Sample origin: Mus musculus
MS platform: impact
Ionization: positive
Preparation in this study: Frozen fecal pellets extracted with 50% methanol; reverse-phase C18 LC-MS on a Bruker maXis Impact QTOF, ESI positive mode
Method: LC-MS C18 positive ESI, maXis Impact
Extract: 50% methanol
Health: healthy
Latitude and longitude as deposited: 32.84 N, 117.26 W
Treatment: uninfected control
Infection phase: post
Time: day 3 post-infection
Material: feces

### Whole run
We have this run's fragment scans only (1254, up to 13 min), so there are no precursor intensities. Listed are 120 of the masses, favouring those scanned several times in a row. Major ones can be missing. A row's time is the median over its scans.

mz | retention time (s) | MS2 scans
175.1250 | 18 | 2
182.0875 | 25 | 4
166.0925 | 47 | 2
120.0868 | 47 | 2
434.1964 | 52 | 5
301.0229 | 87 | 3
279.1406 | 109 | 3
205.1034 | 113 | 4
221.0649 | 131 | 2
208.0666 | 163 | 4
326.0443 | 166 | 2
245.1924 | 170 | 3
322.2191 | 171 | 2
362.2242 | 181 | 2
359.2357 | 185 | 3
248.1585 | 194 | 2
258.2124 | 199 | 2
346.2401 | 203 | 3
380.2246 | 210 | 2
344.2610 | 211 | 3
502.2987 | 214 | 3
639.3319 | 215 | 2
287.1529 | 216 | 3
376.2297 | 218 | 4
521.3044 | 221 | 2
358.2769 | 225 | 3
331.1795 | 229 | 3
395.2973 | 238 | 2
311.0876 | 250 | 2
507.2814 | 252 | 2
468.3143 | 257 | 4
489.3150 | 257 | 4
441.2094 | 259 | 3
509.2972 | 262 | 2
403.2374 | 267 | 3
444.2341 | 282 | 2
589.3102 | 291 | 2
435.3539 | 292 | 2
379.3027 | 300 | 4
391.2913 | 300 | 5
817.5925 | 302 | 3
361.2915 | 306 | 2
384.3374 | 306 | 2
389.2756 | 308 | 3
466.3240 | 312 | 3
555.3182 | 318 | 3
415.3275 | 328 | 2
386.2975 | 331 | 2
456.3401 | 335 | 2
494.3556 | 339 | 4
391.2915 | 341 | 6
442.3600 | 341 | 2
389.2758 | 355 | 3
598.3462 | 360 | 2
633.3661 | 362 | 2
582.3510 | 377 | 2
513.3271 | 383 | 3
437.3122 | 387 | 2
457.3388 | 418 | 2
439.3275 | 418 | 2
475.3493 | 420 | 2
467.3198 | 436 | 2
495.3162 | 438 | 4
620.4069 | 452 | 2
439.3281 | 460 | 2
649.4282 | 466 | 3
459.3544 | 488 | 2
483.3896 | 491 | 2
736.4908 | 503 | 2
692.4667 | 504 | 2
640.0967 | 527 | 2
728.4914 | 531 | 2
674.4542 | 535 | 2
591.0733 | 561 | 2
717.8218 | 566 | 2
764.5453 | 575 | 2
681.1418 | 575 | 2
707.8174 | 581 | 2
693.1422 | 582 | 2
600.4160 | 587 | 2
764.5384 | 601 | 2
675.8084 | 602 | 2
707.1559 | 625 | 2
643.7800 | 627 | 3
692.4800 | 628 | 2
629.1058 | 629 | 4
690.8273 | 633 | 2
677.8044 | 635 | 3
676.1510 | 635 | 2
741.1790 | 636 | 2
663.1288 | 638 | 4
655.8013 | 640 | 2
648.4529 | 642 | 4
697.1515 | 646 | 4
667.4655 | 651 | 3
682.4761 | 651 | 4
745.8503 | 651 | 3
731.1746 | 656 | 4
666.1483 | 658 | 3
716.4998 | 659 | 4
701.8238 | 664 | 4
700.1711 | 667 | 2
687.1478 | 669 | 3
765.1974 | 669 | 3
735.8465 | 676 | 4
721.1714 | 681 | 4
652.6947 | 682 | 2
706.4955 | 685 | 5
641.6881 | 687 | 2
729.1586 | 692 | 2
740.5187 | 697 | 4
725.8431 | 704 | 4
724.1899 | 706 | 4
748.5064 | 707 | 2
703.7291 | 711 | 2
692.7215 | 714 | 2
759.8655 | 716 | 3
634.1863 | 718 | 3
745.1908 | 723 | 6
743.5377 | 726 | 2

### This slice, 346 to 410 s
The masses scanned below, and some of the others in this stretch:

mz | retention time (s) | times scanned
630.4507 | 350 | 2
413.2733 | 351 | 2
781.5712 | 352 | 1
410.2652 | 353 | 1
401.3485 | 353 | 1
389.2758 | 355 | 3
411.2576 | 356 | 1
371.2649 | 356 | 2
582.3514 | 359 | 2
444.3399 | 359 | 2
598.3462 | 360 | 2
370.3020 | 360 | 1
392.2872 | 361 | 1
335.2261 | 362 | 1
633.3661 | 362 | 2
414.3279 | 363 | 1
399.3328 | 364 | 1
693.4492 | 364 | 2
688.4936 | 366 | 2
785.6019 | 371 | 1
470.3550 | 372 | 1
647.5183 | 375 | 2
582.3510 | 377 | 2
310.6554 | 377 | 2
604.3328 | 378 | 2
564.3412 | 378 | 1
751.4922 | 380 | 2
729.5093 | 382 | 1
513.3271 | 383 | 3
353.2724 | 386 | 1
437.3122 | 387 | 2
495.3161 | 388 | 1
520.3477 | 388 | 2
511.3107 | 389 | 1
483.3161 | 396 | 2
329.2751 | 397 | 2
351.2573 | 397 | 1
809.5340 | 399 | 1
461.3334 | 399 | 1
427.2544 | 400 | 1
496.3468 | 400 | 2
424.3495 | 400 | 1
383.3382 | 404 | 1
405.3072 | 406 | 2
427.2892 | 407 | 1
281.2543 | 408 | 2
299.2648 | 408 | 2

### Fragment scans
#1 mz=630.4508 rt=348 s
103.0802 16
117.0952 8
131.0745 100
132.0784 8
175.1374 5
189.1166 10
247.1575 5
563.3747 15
Tentative composition C30H64NO12+.

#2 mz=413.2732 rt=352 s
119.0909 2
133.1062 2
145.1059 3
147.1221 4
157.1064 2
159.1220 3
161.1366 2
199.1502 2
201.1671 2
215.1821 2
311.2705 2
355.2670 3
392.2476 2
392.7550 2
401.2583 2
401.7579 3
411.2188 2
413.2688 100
Tentative composition C26H37O4+. May be an in-source fragment.

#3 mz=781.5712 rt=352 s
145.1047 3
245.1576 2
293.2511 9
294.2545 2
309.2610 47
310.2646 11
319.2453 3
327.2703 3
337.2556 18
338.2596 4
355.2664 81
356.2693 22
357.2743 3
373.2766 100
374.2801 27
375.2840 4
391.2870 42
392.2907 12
The ion is C48H77O8+. Likely class: Steroids and steroid derivatives.
Annotated peaks: m/z 391.2870 C24H39O4+; m/z 373.2766 C24H37O3+; m/z 355.2664 C24H35O2+; m/z 337.2556 C24H33O+; m/z 309.2610 C23H33+; m/z 293.2511 C19H33O2+

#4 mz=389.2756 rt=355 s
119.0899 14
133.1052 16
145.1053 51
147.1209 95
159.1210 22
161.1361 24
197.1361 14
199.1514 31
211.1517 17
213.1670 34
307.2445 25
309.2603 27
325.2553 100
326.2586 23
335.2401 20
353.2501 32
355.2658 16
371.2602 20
Tentative formulas, best first: C21H41O4S+ 0.09. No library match.

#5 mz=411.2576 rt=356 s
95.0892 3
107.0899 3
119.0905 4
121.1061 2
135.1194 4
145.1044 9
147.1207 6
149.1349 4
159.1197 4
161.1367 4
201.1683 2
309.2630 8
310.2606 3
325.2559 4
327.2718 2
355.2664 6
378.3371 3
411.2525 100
Precursor loses C3H2O3 to 325.2559. Tentative formulas, best first: C23H39O4S+ 0.19. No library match.

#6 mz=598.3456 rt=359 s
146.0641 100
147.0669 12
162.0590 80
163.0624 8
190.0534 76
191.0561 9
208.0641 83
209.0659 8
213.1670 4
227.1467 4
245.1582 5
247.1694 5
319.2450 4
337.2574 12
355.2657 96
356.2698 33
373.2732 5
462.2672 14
Tentative formulas, best first: C31H52NO8S+ 0.12. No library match.

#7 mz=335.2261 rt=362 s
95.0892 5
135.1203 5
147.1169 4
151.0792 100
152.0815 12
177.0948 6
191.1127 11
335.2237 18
Tentative formulas, best first: C17H35O4S+ 0.32. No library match.

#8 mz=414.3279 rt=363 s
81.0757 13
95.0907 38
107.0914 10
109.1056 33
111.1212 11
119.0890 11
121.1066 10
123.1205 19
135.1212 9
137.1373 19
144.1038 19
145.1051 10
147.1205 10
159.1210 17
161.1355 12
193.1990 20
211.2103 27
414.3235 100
Low-mass fragments fit 144.1038 C7H14NO2+. No confident formula. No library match.

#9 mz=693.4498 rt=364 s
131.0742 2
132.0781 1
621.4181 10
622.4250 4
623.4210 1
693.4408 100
Likely formula C33H66O13 ([M+Na]+, ion C33H66NaO13+). This ion alone may not settle the call.
Annotated peaks: m/z 693.4408 C33H66NaO13+ precursor; m/z 621.4181 C30H62NaO11+ loss of C3H4O2

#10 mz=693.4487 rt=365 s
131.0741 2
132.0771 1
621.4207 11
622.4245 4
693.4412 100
Likely formula C33H66O13 ([M+Na]+, ion C33H66NaO13+). This ion alone may not settle the call.

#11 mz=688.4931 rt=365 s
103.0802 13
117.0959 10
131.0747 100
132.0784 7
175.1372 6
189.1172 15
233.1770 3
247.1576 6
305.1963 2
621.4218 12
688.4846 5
Elutes with scan 9, and together they fit one molecule, C33H66O13, as [M+Na]+ there and [M+NH4]+ here. The ion is then C33H70NO13+.
Annotated peaks: m/z 688.4846 C33H70NO13+ precursor; m/z 621.4218 C32H61O11+

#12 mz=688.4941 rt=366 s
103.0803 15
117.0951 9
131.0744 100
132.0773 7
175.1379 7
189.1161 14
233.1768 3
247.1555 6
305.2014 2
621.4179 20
Elutes with scan 9, and together they fit one molecule, C33H66O13, as [M+Na]+ there and [M+NH4]+ here. That would make the ion C33H70NO13+.
Annotated peaks: m/z 247.1555 C12H23O5+

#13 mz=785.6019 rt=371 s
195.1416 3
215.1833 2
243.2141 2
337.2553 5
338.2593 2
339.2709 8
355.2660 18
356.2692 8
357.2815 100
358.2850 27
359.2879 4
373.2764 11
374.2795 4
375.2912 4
The ion is C48H81O8+. A better scan would help confirm this.
Annotated peaks: m/z 373.2764 C24H37O3+; m/z 357.2815 C24H37O2+; m/z 355.2660 C24H35O2+; m/z 339.2709 C24H35O+; m/z 337.2553 C24H33O+

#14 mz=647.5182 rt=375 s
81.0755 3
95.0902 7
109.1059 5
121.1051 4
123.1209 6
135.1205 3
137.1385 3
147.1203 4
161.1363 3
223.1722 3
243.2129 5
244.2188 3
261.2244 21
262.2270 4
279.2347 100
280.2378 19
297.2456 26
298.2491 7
Tentative composition C36H71O9+.
Annotated peaks: m/z 297.2456 C18H33O3+; m/z 279.2347 C18H31O2+; m/z 261.2244 C18H29O+; m/z 243.2129 C18H27+

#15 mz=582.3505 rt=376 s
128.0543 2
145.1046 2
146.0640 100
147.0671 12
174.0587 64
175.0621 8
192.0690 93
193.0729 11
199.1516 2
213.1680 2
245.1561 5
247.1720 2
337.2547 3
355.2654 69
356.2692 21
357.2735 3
Tentative composition C34H48NO7+. A better scan would help confirm this. Much of the strong signal is not assigned to this ion.

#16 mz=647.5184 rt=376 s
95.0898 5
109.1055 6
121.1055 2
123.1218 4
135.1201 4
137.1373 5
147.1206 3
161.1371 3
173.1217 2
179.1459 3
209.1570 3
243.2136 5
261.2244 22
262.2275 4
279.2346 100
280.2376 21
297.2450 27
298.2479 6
Tentative composition C36H71O9+.
Annotated peaks: m/z 297.2450 C18H33O3+; m/z 279.2346 C18H31O2+; m/z 261.2244 C18H29O+; m/z 243.2136 C18H27+

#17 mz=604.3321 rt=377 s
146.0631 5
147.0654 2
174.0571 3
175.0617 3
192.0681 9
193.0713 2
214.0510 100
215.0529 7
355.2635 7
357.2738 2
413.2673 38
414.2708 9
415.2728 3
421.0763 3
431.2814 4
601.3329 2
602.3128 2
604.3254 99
Tentative composition C34H47NNaO7+.
Candidates for C34H47NO7 [M+Na]+, with the chance of each: CC(CCC(=O)O)C1CCC2C3C(O)CC4CC(OC(=O)CC5C(=O)Nc6ccccc65)CCC4(C)C3CC(O)C12C (in silico): 0.23; something else: 0.77
Annotated peaks: m/z 604.3254 C34H47NNaO7+ precursor; m/z 214.0510 C12H8NO3+; m/z 192.0681 C10H10NO3+

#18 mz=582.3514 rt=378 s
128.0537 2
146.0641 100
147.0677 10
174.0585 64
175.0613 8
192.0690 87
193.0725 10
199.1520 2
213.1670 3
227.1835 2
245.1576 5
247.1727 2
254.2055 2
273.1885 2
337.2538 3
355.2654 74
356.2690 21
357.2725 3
No confident formula. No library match. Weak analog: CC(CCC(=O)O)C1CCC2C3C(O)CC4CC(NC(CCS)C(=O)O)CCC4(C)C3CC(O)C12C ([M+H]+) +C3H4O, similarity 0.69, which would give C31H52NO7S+.

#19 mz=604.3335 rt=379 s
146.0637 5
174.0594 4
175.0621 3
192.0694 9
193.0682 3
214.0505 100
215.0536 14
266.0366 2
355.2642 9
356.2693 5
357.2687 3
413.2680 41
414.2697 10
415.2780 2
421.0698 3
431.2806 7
Tentative composition C34H47NNaO7+.
Candidates for C34H47NO7 [M+Na]+, with the chance of each: CC(CCC(=O)O)C1CCC2C3C(O)CC4CC(OC(=O)CC5C(=O)Nc6ccccc65)CCC4(C)C3CC(O)C12C (in silico): 0.23; something else: 0.77

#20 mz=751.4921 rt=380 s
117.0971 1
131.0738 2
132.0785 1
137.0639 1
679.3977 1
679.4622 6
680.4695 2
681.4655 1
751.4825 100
Tentative composition C36H72NaO14+. This ion alone may not settle the call.
Annotated peaks: m/z 751.4825 C36H72NaO14+ precursor; m/z 679.3977 C31H60NaO14+ loss of C5H12

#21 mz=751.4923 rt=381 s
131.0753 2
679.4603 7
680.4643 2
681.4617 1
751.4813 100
Tentative composition C36H72NaO14+. This ion alone may not settle the call.
Annotated peaks: m/z 751.4813 C36H72NaO14+ precursor; m/z 679.4603 C33H68NaO12+ loss of C3H4O2

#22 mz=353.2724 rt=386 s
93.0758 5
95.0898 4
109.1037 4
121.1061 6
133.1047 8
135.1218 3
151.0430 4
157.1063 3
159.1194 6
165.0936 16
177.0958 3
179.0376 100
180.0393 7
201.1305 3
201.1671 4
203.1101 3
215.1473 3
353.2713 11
Tentative composition C21H37O4+. A better scan would help confirm this. Much of the strong signal is not assigned to this ion.

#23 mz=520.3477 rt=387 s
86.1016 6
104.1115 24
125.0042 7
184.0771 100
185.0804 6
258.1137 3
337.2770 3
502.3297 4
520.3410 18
Likely formula C26H50NO7P ([M+H]+, ion C26H51NO7P+). Likely class: Glycerophospholipids.
Annotated peaks: m/z 520.3410 C26H51NO7P+ precursor; m/z 502.3297 C26H49NO6P+ loss of H2O; m/z 184.0771 C12H10NO+

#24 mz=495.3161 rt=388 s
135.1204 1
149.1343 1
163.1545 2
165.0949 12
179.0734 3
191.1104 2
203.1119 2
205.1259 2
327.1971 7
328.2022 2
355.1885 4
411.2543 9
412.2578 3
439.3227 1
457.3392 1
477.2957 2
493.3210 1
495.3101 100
Low-mass fragments fit 149.1343 C11H17+. No confident formula. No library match.

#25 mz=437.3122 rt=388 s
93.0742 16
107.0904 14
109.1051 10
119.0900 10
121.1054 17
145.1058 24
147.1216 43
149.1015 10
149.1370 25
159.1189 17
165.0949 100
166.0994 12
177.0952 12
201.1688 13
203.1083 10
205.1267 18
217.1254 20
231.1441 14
No confident formula. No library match.

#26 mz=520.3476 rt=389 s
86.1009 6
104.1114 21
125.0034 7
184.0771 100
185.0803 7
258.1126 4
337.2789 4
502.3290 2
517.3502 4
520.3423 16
Likely formula C26H50NO7P ([M+H]+, ion C26H51NO7P+).
Annotated peaks: m/z 520.3423 C26H51NO7P+ precursor; m/z 184.0771 C12H10NO+

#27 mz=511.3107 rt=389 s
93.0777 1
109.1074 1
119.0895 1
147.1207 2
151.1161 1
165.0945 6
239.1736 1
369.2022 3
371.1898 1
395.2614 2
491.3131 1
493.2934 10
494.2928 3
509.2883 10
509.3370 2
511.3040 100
Tentative composition C29H44NaO6+. A better scan would help confirm this.

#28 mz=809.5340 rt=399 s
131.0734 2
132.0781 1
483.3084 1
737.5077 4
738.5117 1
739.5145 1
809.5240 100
Tentative composition C39H78NaO15+. This ion alone may not settle the call.

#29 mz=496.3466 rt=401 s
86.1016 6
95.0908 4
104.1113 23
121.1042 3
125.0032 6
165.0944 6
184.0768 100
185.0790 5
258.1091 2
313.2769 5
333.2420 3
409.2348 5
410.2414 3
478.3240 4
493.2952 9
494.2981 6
Tentative composition C24H51NO7P+. A better scan would help confirm this.
Annotated peaks: m/z 409.2348 C19H38O7P+ loss of C5H13N; m/z 313.2769 C19H37O3+ loss of C5H14NO4P; m/z 184.0768 C12H10NO+

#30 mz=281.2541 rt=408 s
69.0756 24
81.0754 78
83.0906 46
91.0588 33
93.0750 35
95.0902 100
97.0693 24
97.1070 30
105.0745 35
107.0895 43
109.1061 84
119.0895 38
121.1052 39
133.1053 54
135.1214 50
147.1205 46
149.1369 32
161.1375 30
No confident formula. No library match.

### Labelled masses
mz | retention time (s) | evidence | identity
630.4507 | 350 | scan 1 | tentatively C30H64NO12+
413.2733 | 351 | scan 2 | tentatively C26H37O4+
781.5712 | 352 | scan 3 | C48H77O8+
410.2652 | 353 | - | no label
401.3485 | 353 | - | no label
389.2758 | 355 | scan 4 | no label
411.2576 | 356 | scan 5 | no label
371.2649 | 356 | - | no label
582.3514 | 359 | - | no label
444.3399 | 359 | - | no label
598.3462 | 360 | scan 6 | no label
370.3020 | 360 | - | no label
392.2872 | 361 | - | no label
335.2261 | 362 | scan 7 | no label
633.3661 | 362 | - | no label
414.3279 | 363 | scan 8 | no label
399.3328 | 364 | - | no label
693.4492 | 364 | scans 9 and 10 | probably C33H66O13 [M+Na]+
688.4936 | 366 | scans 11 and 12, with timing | probably [M+NH4]+ of the molecule that gives 693.4492 (C33H66O13)
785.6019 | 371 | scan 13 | probably C48H81O8+
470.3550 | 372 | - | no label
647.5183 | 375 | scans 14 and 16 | tentatively C36H71O9+
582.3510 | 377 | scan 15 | tentatively C34H48NO7+ (the spectrum may be mixed)
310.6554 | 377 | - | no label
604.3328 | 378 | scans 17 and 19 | tentatively C34H47NNaO7+
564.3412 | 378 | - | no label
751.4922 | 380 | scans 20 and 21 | tentatively C36H72NaO14+
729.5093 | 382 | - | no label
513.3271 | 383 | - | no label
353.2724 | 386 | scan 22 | tentatively C21H37O4+ (the spectrum may be mixed)
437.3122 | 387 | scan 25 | no label
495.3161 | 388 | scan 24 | no label
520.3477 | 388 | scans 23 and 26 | probably C26H50NO7P [M+H]+
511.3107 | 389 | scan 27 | tentatively C29H44NaO6+
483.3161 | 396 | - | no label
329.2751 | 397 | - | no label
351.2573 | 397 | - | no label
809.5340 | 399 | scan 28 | tentatively C39H78NaO15+
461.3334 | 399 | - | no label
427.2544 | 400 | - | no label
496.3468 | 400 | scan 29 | tentatively C24H51NO7P+
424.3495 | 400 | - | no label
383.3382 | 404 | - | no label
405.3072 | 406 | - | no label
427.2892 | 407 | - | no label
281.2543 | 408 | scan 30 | no label
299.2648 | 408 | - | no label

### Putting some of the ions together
- At 364 s, 2 masses probably come from one molecule, C33H66O13: 693.4492 [M+Na]+ and 688.4936 [M+NH4]+.